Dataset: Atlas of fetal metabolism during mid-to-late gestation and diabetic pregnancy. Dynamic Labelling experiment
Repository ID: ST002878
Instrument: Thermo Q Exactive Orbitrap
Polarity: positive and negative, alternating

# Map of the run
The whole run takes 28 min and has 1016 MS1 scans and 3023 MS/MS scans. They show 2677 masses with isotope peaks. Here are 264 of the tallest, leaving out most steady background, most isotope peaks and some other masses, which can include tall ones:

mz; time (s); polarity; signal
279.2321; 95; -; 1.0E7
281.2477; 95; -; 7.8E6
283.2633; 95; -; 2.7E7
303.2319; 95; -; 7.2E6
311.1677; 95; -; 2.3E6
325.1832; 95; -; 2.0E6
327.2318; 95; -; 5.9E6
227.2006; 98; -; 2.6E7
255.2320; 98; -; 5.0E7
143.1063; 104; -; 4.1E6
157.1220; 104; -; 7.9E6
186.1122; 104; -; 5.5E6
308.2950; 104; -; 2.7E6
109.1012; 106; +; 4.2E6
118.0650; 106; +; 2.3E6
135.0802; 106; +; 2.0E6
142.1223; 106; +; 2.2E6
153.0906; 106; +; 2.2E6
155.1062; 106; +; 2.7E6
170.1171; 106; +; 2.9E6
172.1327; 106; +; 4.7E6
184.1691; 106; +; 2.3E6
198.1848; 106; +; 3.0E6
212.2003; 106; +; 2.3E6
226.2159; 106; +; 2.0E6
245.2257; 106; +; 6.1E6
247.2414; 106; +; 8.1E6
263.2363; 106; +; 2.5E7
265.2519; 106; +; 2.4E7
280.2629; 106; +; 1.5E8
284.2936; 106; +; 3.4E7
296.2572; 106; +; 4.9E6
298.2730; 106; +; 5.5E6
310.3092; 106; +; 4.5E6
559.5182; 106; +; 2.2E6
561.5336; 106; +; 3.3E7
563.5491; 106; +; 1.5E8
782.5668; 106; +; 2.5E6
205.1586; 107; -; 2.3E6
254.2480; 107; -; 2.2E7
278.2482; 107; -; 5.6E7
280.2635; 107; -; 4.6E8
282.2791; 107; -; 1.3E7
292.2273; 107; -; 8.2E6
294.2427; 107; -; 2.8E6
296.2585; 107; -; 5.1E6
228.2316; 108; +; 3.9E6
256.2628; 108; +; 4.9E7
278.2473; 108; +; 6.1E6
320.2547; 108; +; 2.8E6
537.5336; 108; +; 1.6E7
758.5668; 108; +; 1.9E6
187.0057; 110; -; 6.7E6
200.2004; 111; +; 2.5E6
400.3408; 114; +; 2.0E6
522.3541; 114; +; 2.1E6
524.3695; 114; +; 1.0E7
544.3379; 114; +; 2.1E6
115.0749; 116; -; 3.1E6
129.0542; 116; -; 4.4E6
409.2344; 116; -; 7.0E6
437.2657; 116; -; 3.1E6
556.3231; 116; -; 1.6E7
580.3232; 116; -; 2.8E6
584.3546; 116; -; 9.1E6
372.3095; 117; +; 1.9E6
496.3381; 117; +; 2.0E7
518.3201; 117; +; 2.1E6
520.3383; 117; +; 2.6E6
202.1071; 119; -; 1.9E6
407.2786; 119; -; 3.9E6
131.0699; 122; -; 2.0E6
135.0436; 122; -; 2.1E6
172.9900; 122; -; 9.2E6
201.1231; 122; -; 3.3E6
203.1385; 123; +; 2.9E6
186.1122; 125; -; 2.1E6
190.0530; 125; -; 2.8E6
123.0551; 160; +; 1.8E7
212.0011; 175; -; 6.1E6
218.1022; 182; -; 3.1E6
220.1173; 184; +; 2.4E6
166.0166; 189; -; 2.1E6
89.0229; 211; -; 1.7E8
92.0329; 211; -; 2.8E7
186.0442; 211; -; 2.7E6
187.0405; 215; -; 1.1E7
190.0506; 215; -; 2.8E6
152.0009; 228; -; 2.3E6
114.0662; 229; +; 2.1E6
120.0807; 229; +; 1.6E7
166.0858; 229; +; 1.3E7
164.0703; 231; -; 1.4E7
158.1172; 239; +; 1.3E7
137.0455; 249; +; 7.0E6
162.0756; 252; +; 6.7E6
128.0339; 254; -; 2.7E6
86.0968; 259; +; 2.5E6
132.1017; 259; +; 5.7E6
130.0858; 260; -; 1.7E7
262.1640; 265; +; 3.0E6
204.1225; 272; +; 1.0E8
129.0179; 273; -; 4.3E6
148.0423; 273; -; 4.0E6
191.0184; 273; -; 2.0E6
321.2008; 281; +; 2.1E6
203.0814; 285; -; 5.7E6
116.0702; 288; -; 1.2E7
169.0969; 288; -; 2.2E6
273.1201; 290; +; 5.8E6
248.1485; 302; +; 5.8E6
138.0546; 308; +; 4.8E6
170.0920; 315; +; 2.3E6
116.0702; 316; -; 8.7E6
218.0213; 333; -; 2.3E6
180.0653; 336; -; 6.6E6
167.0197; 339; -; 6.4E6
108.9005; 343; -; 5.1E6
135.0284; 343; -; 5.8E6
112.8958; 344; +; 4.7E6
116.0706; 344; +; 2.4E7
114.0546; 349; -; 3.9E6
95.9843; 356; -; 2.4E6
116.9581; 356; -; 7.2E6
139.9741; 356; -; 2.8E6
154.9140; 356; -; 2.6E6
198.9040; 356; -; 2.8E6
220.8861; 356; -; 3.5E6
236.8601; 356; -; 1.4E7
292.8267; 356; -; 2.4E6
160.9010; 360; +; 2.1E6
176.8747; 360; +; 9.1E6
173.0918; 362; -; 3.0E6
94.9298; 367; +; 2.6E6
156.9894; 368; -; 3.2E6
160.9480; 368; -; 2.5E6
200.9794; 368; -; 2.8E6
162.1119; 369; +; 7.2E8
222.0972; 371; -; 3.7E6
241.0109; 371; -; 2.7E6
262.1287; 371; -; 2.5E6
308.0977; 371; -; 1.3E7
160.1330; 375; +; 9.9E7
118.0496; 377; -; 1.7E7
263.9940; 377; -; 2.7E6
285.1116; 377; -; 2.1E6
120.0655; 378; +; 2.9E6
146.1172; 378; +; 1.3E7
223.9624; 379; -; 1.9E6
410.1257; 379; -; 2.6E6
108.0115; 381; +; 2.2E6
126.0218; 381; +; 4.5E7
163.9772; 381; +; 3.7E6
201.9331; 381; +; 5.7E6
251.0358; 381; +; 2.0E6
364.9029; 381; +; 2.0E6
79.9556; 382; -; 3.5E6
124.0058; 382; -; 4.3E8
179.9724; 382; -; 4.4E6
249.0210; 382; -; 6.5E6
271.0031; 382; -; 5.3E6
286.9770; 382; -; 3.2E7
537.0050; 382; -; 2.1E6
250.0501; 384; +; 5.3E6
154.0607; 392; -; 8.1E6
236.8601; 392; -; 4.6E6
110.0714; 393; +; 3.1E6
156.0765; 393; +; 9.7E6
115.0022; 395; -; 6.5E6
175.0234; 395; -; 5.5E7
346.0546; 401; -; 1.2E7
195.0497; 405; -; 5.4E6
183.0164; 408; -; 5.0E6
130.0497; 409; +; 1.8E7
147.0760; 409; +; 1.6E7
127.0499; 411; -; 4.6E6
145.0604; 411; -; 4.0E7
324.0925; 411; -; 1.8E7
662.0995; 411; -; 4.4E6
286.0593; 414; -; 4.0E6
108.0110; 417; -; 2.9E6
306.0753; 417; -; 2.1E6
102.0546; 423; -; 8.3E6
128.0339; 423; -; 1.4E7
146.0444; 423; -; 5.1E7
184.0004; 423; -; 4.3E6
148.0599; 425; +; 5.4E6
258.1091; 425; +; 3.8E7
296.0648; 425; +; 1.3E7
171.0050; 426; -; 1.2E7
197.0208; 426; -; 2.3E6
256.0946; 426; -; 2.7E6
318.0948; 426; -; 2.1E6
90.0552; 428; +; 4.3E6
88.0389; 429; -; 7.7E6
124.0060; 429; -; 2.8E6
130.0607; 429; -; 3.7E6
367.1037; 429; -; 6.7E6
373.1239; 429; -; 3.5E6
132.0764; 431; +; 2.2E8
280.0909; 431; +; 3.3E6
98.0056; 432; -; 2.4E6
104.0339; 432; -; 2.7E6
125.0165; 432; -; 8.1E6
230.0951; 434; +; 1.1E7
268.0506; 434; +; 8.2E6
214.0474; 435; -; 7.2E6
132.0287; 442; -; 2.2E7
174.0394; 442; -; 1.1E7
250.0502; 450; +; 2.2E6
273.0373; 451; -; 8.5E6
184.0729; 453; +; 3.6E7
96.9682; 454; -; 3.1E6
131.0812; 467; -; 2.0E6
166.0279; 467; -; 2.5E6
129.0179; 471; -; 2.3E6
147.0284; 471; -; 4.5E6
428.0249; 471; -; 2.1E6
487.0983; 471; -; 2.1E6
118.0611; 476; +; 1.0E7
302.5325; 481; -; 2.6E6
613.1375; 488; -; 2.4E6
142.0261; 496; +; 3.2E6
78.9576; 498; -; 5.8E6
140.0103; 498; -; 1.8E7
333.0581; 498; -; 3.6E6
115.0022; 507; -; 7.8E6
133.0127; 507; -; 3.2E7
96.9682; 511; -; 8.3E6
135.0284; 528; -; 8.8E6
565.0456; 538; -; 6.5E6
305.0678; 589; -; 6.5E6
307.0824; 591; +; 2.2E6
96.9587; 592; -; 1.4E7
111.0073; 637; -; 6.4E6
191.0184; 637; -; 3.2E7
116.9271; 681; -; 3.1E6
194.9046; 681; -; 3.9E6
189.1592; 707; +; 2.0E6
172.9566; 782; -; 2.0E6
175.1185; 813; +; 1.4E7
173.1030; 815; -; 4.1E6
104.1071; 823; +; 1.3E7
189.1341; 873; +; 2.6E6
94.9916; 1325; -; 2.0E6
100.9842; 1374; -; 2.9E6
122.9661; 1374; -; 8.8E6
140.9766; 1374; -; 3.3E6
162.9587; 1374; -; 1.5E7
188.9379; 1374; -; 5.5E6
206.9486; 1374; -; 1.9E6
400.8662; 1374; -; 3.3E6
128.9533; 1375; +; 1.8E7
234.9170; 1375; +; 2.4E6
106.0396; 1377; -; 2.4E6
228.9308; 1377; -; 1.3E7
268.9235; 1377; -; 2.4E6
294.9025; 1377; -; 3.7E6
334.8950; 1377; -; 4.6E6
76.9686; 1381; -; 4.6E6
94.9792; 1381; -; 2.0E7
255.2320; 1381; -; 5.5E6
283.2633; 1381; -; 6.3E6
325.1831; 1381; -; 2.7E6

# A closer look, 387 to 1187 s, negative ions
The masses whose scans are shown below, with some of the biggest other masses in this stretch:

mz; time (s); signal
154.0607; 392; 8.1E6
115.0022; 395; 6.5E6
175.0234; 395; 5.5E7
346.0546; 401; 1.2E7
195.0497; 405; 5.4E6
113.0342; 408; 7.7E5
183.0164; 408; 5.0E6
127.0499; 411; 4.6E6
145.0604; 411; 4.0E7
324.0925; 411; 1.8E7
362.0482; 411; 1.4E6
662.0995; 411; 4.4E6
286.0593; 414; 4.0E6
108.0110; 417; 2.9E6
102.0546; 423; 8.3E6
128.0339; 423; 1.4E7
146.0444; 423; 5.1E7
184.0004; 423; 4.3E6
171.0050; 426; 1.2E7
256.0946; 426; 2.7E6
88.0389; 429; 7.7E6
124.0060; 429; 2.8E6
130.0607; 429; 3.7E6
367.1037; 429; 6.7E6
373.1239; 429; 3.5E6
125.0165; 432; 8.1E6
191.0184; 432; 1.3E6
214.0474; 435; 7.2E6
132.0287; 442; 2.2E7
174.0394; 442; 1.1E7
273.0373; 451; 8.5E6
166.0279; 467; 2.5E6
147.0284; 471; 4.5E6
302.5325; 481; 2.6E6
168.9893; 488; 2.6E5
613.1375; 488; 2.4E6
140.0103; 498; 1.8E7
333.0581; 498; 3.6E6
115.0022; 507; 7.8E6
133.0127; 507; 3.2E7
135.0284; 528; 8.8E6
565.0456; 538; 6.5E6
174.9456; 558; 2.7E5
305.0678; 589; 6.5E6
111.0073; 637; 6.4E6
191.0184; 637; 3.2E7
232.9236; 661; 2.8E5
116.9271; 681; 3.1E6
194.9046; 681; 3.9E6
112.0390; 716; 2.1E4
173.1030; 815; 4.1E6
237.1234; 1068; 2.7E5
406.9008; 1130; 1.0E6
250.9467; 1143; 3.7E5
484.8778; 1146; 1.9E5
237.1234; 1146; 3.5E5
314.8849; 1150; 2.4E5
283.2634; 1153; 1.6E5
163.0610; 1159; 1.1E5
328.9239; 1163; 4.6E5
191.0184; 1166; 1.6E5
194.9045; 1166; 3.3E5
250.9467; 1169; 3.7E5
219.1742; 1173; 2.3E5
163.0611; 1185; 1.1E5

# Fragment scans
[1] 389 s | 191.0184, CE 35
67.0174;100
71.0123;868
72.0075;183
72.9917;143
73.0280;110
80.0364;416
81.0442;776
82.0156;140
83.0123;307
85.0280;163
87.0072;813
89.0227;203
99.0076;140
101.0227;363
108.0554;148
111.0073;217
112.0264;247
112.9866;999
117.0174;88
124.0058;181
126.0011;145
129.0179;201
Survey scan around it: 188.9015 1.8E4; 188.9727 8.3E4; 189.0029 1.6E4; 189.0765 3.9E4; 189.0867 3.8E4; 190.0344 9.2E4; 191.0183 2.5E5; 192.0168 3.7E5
Ion formula probably C6H7O7-. Some main peaks are unassigned, so the spectrum may be mixed.

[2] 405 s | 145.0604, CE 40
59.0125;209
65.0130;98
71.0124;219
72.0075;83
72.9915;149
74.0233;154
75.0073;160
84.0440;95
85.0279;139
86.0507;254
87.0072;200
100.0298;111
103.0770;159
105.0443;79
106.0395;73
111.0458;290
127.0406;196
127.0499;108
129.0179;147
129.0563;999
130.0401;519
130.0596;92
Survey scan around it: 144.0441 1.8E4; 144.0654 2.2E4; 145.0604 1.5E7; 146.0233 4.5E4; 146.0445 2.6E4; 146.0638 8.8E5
Ion formula probably C5H9N2O3-. A better scan would help confirm this. Some main peaks are unassigned, so the spectrum may be mixed.

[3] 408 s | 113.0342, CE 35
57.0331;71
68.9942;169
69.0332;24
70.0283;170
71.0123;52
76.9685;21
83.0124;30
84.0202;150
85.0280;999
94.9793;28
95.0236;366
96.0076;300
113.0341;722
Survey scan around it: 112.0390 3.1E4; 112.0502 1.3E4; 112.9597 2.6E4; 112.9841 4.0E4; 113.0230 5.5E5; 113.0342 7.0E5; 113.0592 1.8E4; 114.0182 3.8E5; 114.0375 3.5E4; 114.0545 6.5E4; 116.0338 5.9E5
Mass differences fit NH3 to 96.0076, H2O to 95.0236, HNCO to 70.0283.

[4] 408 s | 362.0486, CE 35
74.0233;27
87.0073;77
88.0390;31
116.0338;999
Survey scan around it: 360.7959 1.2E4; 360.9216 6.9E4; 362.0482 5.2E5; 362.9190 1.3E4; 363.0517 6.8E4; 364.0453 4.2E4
Not annotated.

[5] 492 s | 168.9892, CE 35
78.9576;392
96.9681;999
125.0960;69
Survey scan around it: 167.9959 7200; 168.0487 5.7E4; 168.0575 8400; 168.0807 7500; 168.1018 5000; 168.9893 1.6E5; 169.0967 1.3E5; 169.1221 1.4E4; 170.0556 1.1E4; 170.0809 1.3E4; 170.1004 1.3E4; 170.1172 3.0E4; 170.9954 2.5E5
The ion is C3H6O6P-.

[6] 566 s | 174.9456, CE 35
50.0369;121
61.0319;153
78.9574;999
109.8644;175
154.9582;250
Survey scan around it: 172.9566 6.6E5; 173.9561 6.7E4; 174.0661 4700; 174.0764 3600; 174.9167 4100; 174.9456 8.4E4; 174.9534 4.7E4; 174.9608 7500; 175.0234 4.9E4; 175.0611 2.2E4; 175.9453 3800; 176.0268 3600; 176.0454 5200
Reads as inorganic or metal-containing ion. Confidence 0.65. The spectrum may be mixed.

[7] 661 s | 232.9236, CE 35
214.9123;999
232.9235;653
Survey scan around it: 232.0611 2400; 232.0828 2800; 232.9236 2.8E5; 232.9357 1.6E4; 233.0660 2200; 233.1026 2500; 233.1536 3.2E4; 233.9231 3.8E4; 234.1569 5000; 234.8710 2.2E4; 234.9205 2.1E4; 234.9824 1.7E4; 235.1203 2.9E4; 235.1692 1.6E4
Reads as inorganic or metal-containing ion. Confidence 0.65.

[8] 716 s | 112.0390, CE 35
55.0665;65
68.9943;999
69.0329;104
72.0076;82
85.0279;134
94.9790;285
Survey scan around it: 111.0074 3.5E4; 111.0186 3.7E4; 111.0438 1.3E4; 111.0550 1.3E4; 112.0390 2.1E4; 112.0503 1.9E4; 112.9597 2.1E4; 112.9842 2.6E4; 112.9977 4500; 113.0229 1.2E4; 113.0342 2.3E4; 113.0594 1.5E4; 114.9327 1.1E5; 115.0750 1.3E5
No confident match or formula. The spectrum may be mixed.

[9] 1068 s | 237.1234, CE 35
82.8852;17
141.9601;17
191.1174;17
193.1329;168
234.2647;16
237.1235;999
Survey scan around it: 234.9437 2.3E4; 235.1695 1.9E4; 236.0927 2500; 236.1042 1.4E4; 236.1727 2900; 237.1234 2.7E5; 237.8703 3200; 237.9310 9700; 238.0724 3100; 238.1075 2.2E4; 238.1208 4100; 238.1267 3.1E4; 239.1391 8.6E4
The ion is C12H17N2O3-. A better scan would help confirm this.

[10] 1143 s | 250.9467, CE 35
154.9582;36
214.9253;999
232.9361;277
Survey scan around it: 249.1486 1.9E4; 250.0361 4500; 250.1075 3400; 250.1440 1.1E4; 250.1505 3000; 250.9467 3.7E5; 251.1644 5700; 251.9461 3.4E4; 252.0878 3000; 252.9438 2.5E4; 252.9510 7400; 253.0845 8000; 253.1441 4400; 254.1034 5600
Reads as inorganic or metal-containing ion. Confidence 0.80.

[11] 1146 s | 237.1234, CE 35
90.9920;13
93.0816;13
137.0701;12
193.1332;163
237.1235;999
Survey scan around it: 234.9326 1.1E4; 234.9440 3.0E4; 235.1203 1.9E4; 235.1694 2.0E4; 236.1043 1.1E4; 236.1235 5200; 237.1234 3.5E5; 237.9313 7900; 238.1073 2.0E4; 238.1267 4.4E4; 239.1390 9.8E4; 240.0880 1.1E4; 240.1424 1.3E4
Ion formula probably C12H17N2O3-. A better scan would help confirm this.

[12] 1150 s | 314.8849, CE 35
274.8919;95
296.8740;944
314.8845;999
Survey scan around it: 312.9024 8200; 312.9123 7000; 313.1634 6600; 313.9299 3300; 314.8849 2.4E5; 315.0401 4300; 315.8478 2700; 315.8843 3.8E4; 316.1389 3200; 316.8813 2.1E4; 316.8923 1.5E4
Reads as inorganic or metal-containing ion. Confidence 0.65.

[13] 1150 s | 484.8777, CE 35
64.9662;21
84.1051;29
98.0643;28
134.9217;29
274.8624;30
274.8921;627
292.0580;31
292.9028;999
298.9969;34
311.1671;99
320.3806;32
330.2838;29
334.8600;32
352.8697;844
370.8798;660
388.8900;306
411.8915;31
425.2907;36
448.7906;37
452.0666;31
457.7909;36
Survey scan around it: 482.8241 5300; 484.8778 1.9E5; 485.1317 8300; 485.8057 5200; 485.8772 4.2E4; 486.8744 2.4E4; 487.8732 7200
Reads as inorganic or metal-containing ion. Confidence 0.80.

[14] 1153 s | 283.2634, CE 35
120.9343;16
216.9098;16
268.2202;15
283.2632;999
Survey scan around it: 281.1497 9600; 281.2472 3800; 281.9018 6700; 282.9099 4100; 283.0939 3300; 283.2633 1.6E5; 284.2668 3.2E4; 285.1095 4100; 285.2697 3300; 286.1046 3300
The ion is C18H35O2-.

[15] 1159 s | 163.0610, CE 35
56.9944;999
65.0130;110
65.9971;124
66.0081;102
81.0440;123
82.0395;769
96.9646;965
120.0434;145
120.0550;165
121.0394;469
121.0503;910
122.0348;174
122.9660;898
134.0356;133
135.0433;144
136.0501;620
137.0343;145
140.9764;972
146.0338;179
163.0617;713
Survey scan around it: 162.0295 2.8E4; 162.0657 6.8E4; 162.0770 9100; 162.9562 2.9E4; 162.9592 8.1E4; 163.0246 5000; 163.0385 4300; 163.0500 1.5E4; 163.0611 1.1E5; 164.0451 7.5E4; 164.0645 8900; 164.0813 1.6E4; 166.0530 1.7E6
Ion formula probably C7H7N4O-. This spectrum alone may not be enough to confirm it. Some main peaks are unassigned, so the spectrum may be mixed. The spectrum may be mixed.

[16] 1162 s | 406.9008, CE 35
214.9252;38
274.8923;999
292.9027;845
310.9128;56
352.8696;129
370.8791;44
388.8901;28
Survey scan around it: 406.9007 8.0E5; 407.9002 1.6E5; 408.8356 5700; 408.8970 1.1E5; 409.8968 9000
Reads as inorganic or metal-containing ion. Confidence 0.80.

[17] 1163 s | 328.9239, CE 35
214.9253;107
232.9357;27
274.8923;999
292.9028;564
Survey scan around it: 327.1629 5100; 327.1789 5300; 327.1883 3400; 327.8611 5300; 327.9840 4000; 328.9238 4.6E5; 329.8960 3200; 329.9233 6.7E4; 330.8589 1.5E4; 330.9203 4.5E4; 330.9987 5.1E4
Reads as inorganic or metal-containing ion. Confidence 0.80.

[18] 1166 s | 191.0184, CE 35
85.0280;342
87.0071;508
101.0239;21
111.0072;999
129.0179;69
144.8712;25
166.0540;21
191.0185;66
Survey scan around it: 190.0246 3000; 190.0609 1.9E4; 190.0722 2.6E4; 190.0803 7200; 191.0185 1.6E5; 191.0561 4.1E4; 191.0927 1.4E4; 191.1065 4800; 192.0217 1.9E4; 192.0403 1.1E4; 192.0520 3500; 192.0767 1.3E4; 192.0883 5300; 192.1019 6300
The ion is C6H7O7-. A better scan would help confirm this. Some main peaks are unassigned, so the spectrum may be mixed.

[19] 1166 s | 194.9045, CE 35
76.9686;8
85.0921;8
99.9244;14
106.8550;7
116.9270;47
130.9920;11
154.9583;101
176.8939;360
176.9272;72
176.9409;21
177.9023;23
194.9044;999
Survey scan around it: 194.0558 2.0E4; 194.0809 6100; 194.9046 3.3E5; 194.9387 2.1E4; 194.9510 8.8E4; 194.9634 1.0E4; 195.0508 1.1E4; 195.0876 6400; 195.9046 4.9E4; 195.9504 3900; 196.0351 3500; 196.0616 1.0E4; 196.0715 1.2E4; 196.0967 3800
Reads as inorganic or metal-containing ion. Confidence 0.80.

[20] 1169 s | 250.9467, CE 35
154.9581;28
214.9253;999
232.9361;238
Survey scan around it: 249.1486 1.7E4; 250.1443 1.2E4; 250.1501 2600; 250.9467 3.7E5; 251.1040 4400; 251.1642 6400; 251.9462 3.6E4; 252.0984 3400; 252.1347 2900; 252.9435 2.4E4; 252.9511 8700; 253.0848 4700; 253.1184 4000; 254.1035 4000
Reads as inorganic or metal-containing ion. Confidence 0.80.

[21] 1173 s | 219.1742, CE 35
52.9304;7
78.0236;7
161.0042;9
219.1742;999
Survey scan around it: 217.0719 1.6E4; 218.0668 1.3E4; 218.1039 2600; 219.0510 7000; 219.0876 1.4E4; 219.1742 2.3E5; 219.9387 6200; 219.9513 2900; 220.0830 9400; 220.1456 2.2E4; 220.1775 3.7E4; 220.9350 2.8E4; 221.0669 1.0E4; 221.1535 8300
Ion formula probably C15H23O-.

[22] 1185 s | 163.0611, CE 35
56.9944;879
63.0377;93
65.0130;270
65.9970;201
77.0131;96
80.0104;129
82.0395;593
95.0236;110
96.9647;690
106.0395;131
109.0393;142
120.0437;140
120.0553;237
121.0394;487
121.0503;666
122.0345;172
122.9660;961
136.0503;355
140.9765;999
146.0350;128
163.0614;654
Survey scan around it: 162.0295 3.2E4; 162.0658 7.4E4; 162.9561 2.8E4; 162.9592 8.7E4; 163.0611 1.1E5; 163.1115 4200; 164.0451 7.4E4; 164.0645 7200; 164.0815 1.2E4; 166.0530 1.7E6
Ion formula probably C7H7N4O-. This spectrum alone may not be enough to confirm it. Some main peaks are unassigned, so the spectrum may be mixed. The spectrum may be mixed.

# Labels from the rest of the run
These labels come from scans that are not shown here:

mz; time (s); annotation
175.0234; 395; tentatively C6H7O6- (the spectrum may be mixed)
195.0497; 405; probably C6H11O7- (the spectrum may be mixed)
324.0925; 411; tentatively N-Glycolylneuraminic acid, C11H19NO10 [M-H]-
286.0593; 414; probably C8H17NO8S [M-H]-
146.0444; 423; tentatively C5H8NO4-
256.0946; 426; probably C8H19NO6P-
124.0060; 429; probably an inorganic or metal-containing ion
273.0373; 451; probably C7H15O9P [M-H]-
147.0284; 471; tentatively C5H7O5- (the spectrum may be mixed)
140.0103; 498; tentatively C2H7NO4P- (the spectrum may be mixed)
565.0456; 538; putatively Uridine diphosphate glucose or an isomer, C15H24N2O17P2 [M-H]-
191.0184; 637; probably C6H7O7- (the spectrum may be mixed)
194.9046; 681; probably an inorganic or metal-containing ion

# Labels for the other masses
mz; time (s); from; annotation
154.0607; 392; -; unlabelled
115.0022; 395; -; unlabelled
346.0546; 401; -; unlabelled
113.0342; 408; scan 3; unlabelled
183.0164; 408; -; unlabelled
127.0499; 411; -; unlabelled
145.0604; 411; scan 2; tentatively C5H9N2O3- (the spectrum may be mixed)
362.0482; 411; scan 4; unlabelled
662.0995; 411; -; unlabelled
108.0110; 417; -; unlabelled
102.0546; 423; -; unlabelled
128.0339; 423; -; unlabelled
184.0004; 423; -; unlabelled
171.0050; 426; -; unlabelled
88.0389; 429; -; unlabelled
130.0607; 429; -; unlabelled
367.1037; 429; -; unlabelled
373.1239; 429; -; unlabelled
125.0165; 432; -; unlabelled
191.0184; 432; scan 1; tentatively C6H7O7- (the spectrum may be mixed)
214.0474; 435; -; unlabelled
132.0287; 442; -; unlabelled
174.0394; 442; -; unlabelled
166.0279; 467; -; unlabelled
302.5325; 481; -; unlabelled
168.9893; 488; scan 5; probably C3H6O6P-
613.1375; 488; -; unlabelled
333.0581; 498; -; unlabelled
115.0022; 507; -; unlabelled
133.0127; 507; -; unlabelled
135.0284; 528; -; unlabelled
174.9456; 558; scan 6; probably an inorganic or metal-containing ion
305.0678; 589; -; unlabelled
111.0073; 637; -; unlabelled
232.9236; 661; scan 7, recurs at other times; probably an inorganic or metal-containing ion (perhaps background, or a peak's tail)
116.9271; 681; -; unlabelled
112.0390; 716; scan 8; unlabelled
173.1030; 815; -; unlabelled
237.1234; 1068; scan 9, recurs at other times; probably C12H17N2O3- (perhaps background, or a peak's tail)
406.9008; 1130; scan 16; probably an inorganic or metal-containing ion
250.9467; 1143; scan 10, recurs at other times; probably an inorganic or metal-containing ion (perhaps background, or a peak's tail)
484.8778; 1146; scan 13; probably an inorganic or metal-containing ion
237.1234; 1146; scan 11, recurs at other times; tentatively C12H17N2O3- (perhaps background, or a peak's tail)
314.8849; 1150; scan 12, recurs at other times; probably an inorganic or metal-containing ion (perhaps background, or a peak's tail)
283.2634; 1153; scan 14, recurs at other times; probably C18H35O2- (perhaps background, or a peak's tail)
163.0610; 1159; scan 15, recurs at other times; tentatively C7H7N4O- (the spectrum may be mixed) (perhaps background, or a peak's tail)
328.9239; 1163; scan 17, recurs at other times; probably an inorganic or metal-containing ion (perhaps background, or a peak's tail)
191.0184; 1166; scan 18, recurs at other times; probably C6H7O7- (the spectrum may be mixed) (perhaps background, or a peak's tail)
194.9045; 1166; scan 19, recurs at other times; probably an inorganic or metal-containing ion (perhaps background, or a peak's tail)
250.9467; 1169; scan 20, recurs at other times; probably an inorganic or metal-containing ion (perhaps background, or a peak's tail)
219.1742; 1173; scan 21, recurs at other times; tentatively C15H23O- (perhaps background, or a peak's tail)
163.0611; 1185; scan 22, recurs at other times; tentatively C7H7N4O- (the spectrum may be mixed) (perhaps background, or a peak's tail)